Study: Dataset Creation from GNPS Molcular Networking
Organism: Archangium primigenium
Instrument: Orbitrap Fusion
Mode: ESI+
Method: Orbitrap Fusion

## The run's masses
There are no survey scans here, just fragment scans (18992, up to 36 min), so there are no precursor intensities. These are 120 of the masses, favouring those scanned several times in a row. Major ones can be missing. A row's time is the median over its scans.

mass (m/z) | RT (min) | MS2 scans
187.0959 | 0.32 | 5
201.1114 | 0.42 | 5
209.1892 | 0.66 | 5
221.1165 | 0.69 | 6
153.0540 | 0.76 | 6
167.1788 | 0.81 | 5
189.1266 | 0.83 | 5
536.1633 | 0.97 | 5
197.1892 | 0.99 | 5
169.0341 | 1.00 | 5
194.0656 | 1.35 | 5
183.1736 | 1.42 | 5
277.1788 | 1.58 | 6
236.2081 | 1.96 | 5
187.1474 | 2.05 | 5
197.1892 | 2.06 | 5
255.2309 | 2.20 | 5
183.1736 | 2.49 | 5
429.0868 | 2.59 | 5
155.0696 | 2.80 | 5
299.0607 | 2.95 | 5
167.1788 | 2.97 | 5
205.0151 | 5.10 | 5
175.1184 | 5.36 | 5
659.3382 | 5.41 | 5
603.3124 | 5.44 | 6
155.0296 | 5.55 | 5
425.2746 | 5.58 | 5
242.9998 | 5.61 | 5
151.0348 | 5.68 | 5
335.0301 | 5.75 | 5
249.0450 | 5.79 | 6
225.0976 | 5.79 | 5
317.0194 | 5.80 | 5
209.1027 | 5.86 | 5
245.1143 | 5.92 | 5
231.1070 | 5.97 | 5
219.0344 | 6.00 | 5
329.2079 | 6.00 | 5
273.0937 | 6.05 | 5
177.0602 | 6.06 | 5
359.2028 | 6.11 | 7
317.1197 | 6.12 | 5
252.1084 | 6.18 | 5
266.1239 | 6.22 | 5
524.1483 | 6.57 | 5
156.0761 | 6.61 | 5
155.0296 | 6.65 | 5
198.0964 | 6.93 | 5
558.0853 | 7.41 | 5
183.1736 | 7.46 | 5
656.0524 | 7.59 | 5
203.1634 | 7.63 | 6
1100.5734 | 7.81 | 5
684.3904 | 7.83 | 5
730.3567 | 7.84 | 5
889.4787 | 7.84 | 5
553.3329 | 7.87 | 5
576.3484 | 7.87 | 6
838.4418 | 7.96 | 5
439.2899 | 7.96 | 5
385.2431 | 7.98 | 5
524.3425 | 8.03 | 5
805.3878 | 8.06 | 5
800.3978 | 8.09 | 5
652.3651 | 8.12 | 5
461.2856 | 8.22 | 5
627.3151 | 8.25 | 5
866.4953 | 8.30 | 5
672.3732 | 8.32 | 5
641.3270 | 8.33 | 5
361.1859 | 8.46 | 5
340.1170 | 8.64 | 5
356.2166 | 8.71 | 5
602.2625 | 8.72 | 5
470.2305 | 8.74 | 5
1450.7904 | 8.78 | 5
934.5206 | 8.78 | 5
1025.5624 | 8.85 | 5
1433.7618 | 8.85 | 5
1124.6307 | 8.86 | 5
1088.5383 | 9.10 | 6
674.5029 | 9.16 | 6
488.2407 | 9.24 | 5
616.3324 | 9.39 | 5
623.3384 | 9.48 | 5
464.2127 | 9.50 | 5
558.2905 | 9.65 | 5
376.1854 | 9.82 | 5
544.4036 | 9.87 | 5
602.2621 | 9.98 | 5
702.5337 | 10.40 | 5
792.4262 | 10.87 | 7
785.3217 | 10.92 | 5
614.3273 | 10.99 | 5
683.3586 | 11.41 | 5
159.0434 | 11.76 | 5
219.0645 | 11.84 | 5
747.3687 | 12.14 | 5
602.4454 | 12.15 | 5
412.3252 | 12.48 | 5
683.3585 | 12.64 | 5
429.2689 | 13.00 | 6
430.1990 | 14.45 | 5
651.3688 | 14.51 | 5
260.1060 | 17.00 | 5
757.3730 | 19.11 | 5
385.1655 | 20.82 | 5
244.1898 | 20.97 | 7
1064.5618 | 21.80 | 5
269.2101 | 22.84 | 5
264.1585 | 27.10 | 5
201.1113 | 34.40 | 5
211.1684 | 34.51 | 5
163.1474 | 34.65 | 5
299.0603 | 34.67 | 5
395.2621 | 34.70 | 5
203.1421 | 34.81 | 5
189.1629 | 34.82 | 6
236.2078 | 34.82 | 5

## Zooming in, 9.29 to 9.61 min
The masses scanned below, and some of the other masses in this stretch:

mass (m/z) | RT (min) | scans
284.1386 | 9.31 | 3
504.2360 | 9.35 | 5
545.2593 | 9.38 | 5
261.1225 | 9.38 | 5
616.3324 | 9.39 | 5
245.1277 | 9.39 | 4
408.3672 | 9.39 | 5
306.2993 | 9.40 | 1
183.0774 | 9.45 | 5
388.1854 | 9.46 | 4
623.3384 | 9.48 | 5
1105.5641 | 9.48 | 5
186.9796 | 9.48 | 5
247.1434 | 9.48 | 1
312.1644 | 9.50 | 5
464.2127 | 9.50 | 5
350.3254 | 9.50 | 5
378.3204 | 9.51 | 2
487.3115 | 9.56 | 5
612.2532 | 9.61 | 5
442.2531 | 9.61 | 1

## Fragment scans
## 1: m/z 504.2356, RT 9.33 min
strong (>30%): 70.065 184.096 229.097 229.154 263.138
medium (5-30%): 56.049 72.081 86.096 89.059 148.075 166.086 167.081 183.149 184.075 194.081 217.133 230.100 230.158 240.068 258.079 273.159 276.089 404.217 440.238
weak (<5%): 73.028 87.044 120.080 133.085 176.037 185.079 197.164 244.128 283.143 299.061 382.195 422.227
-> Candidate ion formulas, none certain: C22H38N3O8S+, score 0.58. Top candidate: [M+H]+ of C22H37N3O8S. Under C22H38N3O8S+: assigned product ions: 440.238 C21H34N3O7+, 404.217 C21H30N3O5+, 276.089 C11H18NO5S+, 273.159 C16H21N2O2+, 263.138 C14H19N2O3+, 258.079 C11H16NO4S+, 240.068 C11H14NO3S+, 229.154 C11H21N2O3+, 229.097 C13H13N2O2+, 217.133 C13H17N2O+, 194.081 C10H12NO3+, 184.096 C9H14NO3+, 183.149 C10H19N2O+, 167.081 C8H11N2O2+, 166.086 C9H12NO2+, 148.075 C9H10NO+, 133.085 C6H13O3+, 89.059 C4H9O2+, 86.096 C5H12N+, 73.028 C3H5O2+, 72.081 C4H10N+, 70.065 C4H8N+, 56.049 C3H6N+. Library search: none.

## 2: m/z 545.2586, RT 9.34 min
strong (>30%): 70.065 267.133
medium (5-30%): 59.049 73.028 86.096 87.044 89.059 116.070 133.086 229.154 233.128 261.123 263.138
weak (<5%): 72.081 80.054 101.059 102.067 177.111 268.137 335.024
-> By mass alone: 133.086 C6H13O3+, 116.070 C5H10NO2+, 89.059 C4H9O2+, 87.044 C4H7O2+, 86.096 C5H12N+, 73.028 C3H5O2+, 70.065 C4H8N+, 59.049 C3H7O+. Candidate ion formulas, none certain: C27H37N4O8+, score 0.22. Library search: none.

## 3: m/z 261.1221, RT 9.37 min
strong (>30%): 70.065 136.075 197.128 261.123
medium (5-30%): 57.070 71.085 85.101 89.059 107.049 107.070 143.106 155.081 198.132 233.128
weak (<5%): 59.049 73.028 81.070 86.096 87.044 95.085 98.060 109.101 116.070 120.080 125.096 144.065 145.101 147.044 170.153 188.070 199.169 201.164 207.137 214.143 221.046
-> Composition C14H17N2O3+; not identified further. (p = 1.00). Class: Carboxylic acids and derivatives.
Peaks:
  57.070: C4H9+
  70.065: C4H8N+
  71.085: C5H11+
  85.101: C6H13+
  86.096: C5H12N+
  98.060: C5H8NO+
  107.049: C7H7O+
  107.070: C4H11O3+
  116.070: C5H10NO2+
  136.075: C8H10NO+
  155.081: C7H11N2O2+
  233.128: C13H17N2O2+ (loss of CO)
  261.123: C14H17N2O3+ (precursor)

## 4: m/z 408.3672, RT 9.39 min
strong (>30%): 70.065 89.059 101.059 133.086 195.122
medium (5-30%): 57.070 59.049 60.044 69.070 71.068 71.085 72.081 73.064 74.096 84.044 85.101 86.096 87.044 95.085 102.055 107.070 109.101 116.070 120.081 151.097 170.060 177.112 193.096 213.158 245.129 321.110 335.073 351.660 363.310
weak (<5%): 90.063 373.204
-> Ion formula probably C22H50NO5+. (p = 0.79).
Peaks:
  57.070: C4H9+
  59.049: C3H7O+
  69.070: C5H9+
  71.085: C5H11+
  73.064: C4H9O+
  85.101: C6H13+
  87.044: C4H7O2+
  95.085: C7H11+
  101.059: C5H9O2+
  107.070: C4H11O3+
  109.101: C8H13+
  151.097: C6H15O4+
  195.122: C8H19O5+
  363.310: C20H43O5+ (loss of C2H7N)

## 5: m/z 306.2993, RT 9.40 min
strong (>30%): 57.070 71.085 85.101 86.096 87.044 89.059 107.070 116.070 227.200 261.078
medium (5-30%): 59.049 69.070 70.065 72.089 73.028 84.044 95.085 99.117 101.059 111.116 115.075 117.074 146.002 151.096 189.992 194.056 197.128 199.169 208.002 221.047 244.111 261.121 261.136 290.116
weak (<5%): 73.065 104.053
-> Composition C17H40NO3+; not identified further. (p = 0.98).
Peaks:
  57.070: C4H9+
  59.049: C3H7O+
  69.070: C5H9+
  71.085: C5H11+
  73.028: C3H5O2+
  73.065: C4H9O+
  85.101: C6H13+
  87.044: C4H7O2+
  95.085: C7H11+
  99.117: C7H15+
  101.059: C5H9O2+
  107.070: C4H11O3+
  111.116: C8H15+
  115.075: C6H11O2+

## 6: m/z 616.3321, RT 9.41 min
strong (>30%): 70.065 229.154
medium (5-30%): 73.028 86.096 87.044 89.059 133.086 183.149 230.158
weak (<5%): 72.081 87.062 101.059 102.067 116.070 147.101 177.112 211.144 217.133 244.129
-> Ion formula probably C31H46N5O8+. (p = 0.72).
Peaks:
  70.065: C4H8N+
  73.028: C3H5O2+
  86.096: C5H12N+
  87.044: C4H7O2+
  183.149: C10H19N2O+
  229.154: C11H21N2O3+

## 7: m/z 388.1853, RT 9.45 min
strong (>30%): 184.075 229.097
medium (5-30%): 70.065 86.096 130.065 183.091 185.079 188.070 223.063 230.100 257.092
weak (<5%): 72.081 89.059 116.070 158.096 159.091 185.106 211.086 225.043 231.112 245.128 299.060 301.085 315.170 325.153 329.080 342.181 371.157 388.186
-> Formula C20H25N3O5 ([M+H]+), rings plus double bonds: 10. No structure assigned.
Peaks:
  70.065: C4H8N+
  86.096: C5H12N+
  130.065: C9H8N+
  183.091: C12H11N2+
  184.075: C12H10NO+
  188.070: C11H10NO2+
  229.097: C13H13N2O2+
  245.128: C14H17N2O2+
  257.092: C14H13N2O3+
  342.181: C19H24N3O3+ (loss of CH2O2)
  388.186: C20H26N3O5+ (precursor)

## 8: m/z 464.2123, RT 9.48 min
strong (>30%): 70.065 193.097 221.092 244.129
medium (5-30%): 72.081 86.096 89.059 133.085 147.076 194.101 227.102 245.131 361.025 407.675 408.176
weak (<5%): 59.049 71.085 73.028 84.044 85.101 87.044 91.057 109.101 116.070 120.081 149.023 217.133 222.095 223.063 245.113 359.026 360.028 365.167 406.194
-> Ion C21H30N5O7+, likely [M+H]+ of C21H29N5O7; structure open. (p = 0.99).
Chance of each structure for C21H29N5O7 [M+H]+:
  16% NCC(=O)NC(Cc1ccc(O)cc1)C(=O)N1CCCC1C(=O)NC(CCC(N)=O)C(=O)O (in silico)
  84% not listed
Peaks:
  70.065: C4H8N+
  72.081: C4H10N+
  73.028: C3H5O2+
  86.096: C5H12N+
  89.059: C4H9O2+
  120.081: C8H10N+
  133.085: C6H13O3+
  147.076: C5H11N2O3+
  193.097: C10H13N2O2+
  221.092: C11H13N2O3+
  227.102: C10H15N2O4+
  244.129: C10H18N3O4+
  408.176: C19H26N3O7+ (loss of C2H4N2)

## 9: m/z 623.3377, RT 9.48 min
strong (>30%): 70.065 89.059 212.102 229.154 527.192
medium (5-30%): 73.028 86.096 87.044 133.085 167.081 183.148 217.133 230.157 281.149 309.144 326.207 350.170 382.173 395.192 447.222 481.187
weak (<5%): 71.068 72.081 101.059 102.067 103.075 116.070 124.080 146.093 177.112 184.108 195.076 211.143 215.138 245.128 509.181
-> Ion formula probably C29H47N6O9+. This spectrum alone may not be enough to confirm it. (p = 0.67).
Peaks:
  70.065: C4H8N+
  73.028: C3H5O2+
  86.096: C5H12N+
  87.044: C4H7O2+
  89.059: C4H9O2+
  133.085: C6H13O3+
  167.081: C8H11N2O2+
  177.112: C8H17O4+
  183.148: C10H19N2O+
  212.102: C9H14N3O3+
  215.138: C10H19N2O3+
  217.133: C13H17N2O+
  229.154: C11H21N2O3+
  309.144: C15H21N2O5+
  326.207: C16H28N3O4+
  350.170: C17H24N3O5+
  395.192: C18H27N4O6+
  447.222: C22H31N4O6+

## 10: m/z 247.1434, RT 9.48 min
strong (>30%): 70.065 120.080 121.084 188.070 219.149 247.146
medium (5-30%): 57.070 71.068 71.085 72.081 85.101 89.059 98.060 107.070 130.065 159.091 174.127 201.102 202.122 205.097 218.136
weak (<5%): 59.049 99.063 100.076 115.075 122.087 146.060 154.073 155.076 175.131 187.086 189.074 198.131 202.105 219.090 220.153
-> Mass differences fit CO to 219.149, CH3NO to 202.122, C2H6O to 201.102, C3H9N to 188.070. By mass alone: 174.127 C12H16N+, 159.091 C10H11N2+, 130.065 C9H8N+, 120.080 C8H10N+, 98.060 C5H8NO+, 89.059 C4H9O2+, 85.101 C6H13+, 72.081 C4H10N+, 71.085 C5H11+, 70.065 C4H8N+, 57.070 C4H9+. No confident formula. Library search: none.

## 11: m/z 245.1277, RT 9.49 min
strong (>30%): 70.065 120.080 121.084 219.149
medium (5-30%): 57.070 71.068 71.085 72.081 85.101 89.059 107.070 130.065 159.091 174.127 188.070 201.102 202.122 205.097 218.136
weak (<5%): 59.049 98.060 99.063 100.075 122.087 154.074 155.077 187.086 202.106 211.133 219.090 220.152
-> [M+H]+ of C14H16N2O2; a weak lead is cyclo(L-Phe-D-Pro), O=C1NC(Cc2ccccc2)C(=O)N2CCCC12 or something close to it. (p = 0.61).
Peaks:
  57.070: C4H9+
  70.065: C4H8N+
  71.085: C5H11+
  72.081: C4H10N+
  85.101: C6H13+
  98.060: C5H8NO+
  120.080: C8H10N+
  130.065: C9H8N+
  159.091: C10H11N2+ (loss of C4H6O2)
  174.127: C12H16N+ (loss of C2HNO2)
  188.070: C11H10NO2+ (loss of C3H7N)
  201.102: C12H13N2O+ (loss of C2H4O)
  202.122: C13H16NO+ (loss of HNCO)
  205.097: C11H13N2O2+ (loss of C3H4)

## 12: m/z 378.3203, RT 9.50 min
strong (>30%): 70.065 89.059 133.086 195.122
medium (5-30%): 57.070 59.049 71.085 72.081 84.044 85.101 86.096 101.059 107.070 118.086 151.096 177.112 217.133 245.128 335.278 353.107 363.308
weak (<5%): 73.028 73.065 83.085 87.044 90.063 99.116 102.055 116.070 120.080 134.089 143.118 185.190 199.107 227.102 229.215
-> Composition C20H44NO5+; not identified further. A better scan would help confirm this. (p = 0.97).
Peaks:
  57.070: C4H9+
  59.049: C3H7O+
  71.085: C5H11+
  85.101: C6H13+
  87.044: C4H7O2+
  99.116: C7H15+
  101.059: C5H9O2+
  107.070: C4H11O3+
  151.096: C6H15O4+
  195.122: C8H19O5+
  335.278: C18H39O5+ (loss of C2H5N)

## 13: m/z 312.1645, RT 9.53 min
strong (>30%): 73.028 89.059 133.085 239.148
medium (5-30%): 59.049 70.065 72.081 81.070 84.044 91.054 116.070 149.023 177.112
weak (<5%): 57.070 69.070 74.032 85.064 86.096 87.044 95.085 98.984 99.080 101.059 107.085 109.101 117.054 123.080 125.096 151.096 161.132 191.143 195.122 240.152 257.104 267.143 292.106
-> Ion C12H26NO8+, likely [M+NH4]+ of C12H22O8; structure open. (p = 0.75).
Chance of each structure for C12H22O8 [M+NH4]+:
  14% O=COCCOCCOCCOCCOCCOC=O (in silico)
  7% O=C(O)CCOCCOCCOCCOCCC(=O)O
  79% not listed
Peaks:
  59.049: C3H7O+
  73.028: C3H5O2+
  81.070: C6H9+
  89.059: C4H9O2+
  91.054: C7H7+
  109.101: C8H13+
  133.085: C6H13O3+
  149.023: C8H5O3+
  151.096: C6H15O4+
  177.112: C8H17O4+
  239.148: C10H23O6+ (loss of C2H3NO2)

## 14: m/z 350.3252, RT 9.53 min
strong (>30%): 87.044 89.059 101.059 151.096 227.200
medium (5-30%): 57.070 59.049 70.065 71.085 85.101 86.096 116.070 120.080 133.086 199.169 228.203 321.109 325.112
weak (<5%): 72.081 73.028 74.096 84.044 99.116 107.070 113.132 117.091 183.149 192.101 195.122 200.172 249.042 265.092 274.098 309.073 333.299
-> Ion C19H44NO4+, likely [M+NH4]+ of C19H40O4; structure open. (p = 0.87). Class: Organooxygen compounds.
Chance of each structure for C19H40O4 [M+NH4]+:
  45% 2-[2-(2-tridecoxyethoxy)ethoxy]ethanol, CCCCCCCCCCCCCOCCOCCOCCO
  5% 2-[2-[2-(11-methyldodecoxy)ethoxy]ethoxy]ethanol, CC(C)CCCCCCCCCCOCCOCCOCCO
  50% not listed
Peaks:
  57.070: C4H9+
  59.049: C3H7O+
  71.085: C5H11+
  73.028: C3H5O2+
  85.101: C6H13+
  87.044: C4H7O2+
  101.059: C5H9O2+
  151.096: C6H15O4+

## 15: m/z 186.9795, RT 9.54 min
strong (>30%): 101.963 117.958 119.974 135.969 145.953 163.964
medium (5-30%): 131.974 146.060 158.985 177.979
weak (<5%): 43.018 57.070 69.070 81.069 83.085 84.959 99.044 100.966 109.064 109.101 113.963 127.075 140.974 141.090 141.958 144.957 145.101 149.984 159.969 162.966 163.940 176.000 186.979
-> Likely inorganic or metal-containing ion. (p = 0.80)

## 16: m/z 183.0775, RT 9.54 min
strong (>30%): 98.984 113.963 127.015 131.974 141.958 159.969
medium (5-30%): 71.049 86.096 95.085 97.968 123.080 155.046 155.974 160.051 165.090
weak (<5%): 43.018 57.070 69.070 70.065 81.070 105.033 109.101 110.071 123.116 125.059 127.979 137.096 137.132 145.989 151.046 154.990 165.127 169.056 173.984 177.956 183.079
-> Ion formula probably C6H16O4P+. Much of the strong signal is not assigned to this ion.

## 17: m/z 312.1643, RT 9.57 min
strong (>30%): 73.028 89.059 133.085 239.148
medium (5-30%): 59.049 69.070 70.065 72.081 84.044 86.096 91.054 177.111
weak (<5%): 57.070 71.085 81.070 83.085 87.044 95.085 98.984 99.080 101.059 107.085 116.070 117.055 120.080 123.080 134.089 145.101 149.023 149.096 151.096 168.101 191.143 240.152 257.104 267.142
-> Ion C12H26NO8+, likely [M+NH4]+ of C12H22O8; structure open. (p = 0.75).
Chance of each structure for C12H22O8 [M+NH4]+:
  14% O=COCCOCCOCCOCCOCCOC=O (in silico)
  7% O=C(O)CCOCCOCCOCCOCCC(=O)O
  79% not listed
Peaks:
  57.070: C4H9+
  59.049: C3H7O+
  69.070: C5H9+
  73.028: C3H5O2+
  89.059: C4H9O2+
  91.054: C7H7+
  133.085: C6H13O3+
  149.023: C8H5O3+
  151.096: C6H15O4+
  177.111: C8H17O4+
  239.148: C10H23O6+ (loss of C2H3NO2)

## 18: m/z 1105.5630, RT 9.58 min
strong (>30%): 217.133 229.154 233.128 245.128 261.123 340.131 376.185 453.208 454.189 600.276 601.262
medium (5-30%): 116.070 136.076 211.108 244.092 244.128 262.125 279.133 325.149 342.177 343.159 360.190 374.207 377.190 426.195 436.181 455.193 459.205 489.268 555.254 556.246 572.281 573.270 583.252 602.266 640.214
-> By mass alone: 136.076 C8H10NO+, 116.070 C5H10NO2+. No confident formula. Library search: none.

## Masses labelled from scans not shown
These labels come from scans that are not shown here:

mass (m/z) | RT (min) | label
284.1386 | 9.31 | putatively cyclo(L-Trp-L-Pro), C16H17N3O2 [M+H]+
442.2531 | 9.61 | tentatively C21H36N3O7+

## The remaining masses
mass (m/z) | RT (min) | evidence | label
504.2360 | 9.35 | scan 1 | unassigned
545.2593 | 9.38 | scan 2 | unassigned
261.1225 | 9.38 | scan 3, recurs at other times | C14H17N2O3+ (perhaps background, or a peak's tail)
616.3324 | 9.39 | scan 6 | tentatively C31H46N5O8+
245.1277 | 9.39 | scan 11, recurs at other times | tentatively cyclo(L-Phe-D-Pro) or an isomer, C14H16N2O2 [M+H]+ (perhaps background, or a peak's tail)
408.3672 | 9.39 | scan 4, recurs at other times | tentatively C22H50NO5+ (perhaps background, or a peak's tail)
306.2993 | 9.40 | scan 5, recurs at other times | C17H40NO3+ (perhaps background, or a peak's tail)
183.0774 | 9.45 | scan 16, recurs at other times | tentatively C6H16O4P+ (the spectrum may be mixed) (perhaps background, or a peak's tail)
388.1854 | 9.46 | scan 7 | probably C20H25N3O5 [M+H]+
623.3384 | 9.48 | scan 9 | tentatively C29H47N6O9+
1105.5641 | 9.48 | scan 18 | unassigned
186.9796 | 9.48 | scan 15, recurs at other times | probably an inorganic or metal-containing ion (perhaps background, or a peak's tail)
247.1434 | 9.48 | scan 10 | unassigned
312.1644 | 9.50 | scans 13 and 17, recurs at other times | probably C12H22O8 [M+NH4]+ (perhaps background, or a peak's tail)
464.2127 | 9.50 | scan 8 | probably C21H29N5O7 [M+H]+
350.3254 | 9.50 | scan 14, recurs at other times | probably C19H40O4 [M+NH4]+ (perhaps background, or a peak's tail)
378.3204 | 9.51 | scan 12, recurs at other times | probably C20H44NO5+ (perhaps background, or a peak's tail)
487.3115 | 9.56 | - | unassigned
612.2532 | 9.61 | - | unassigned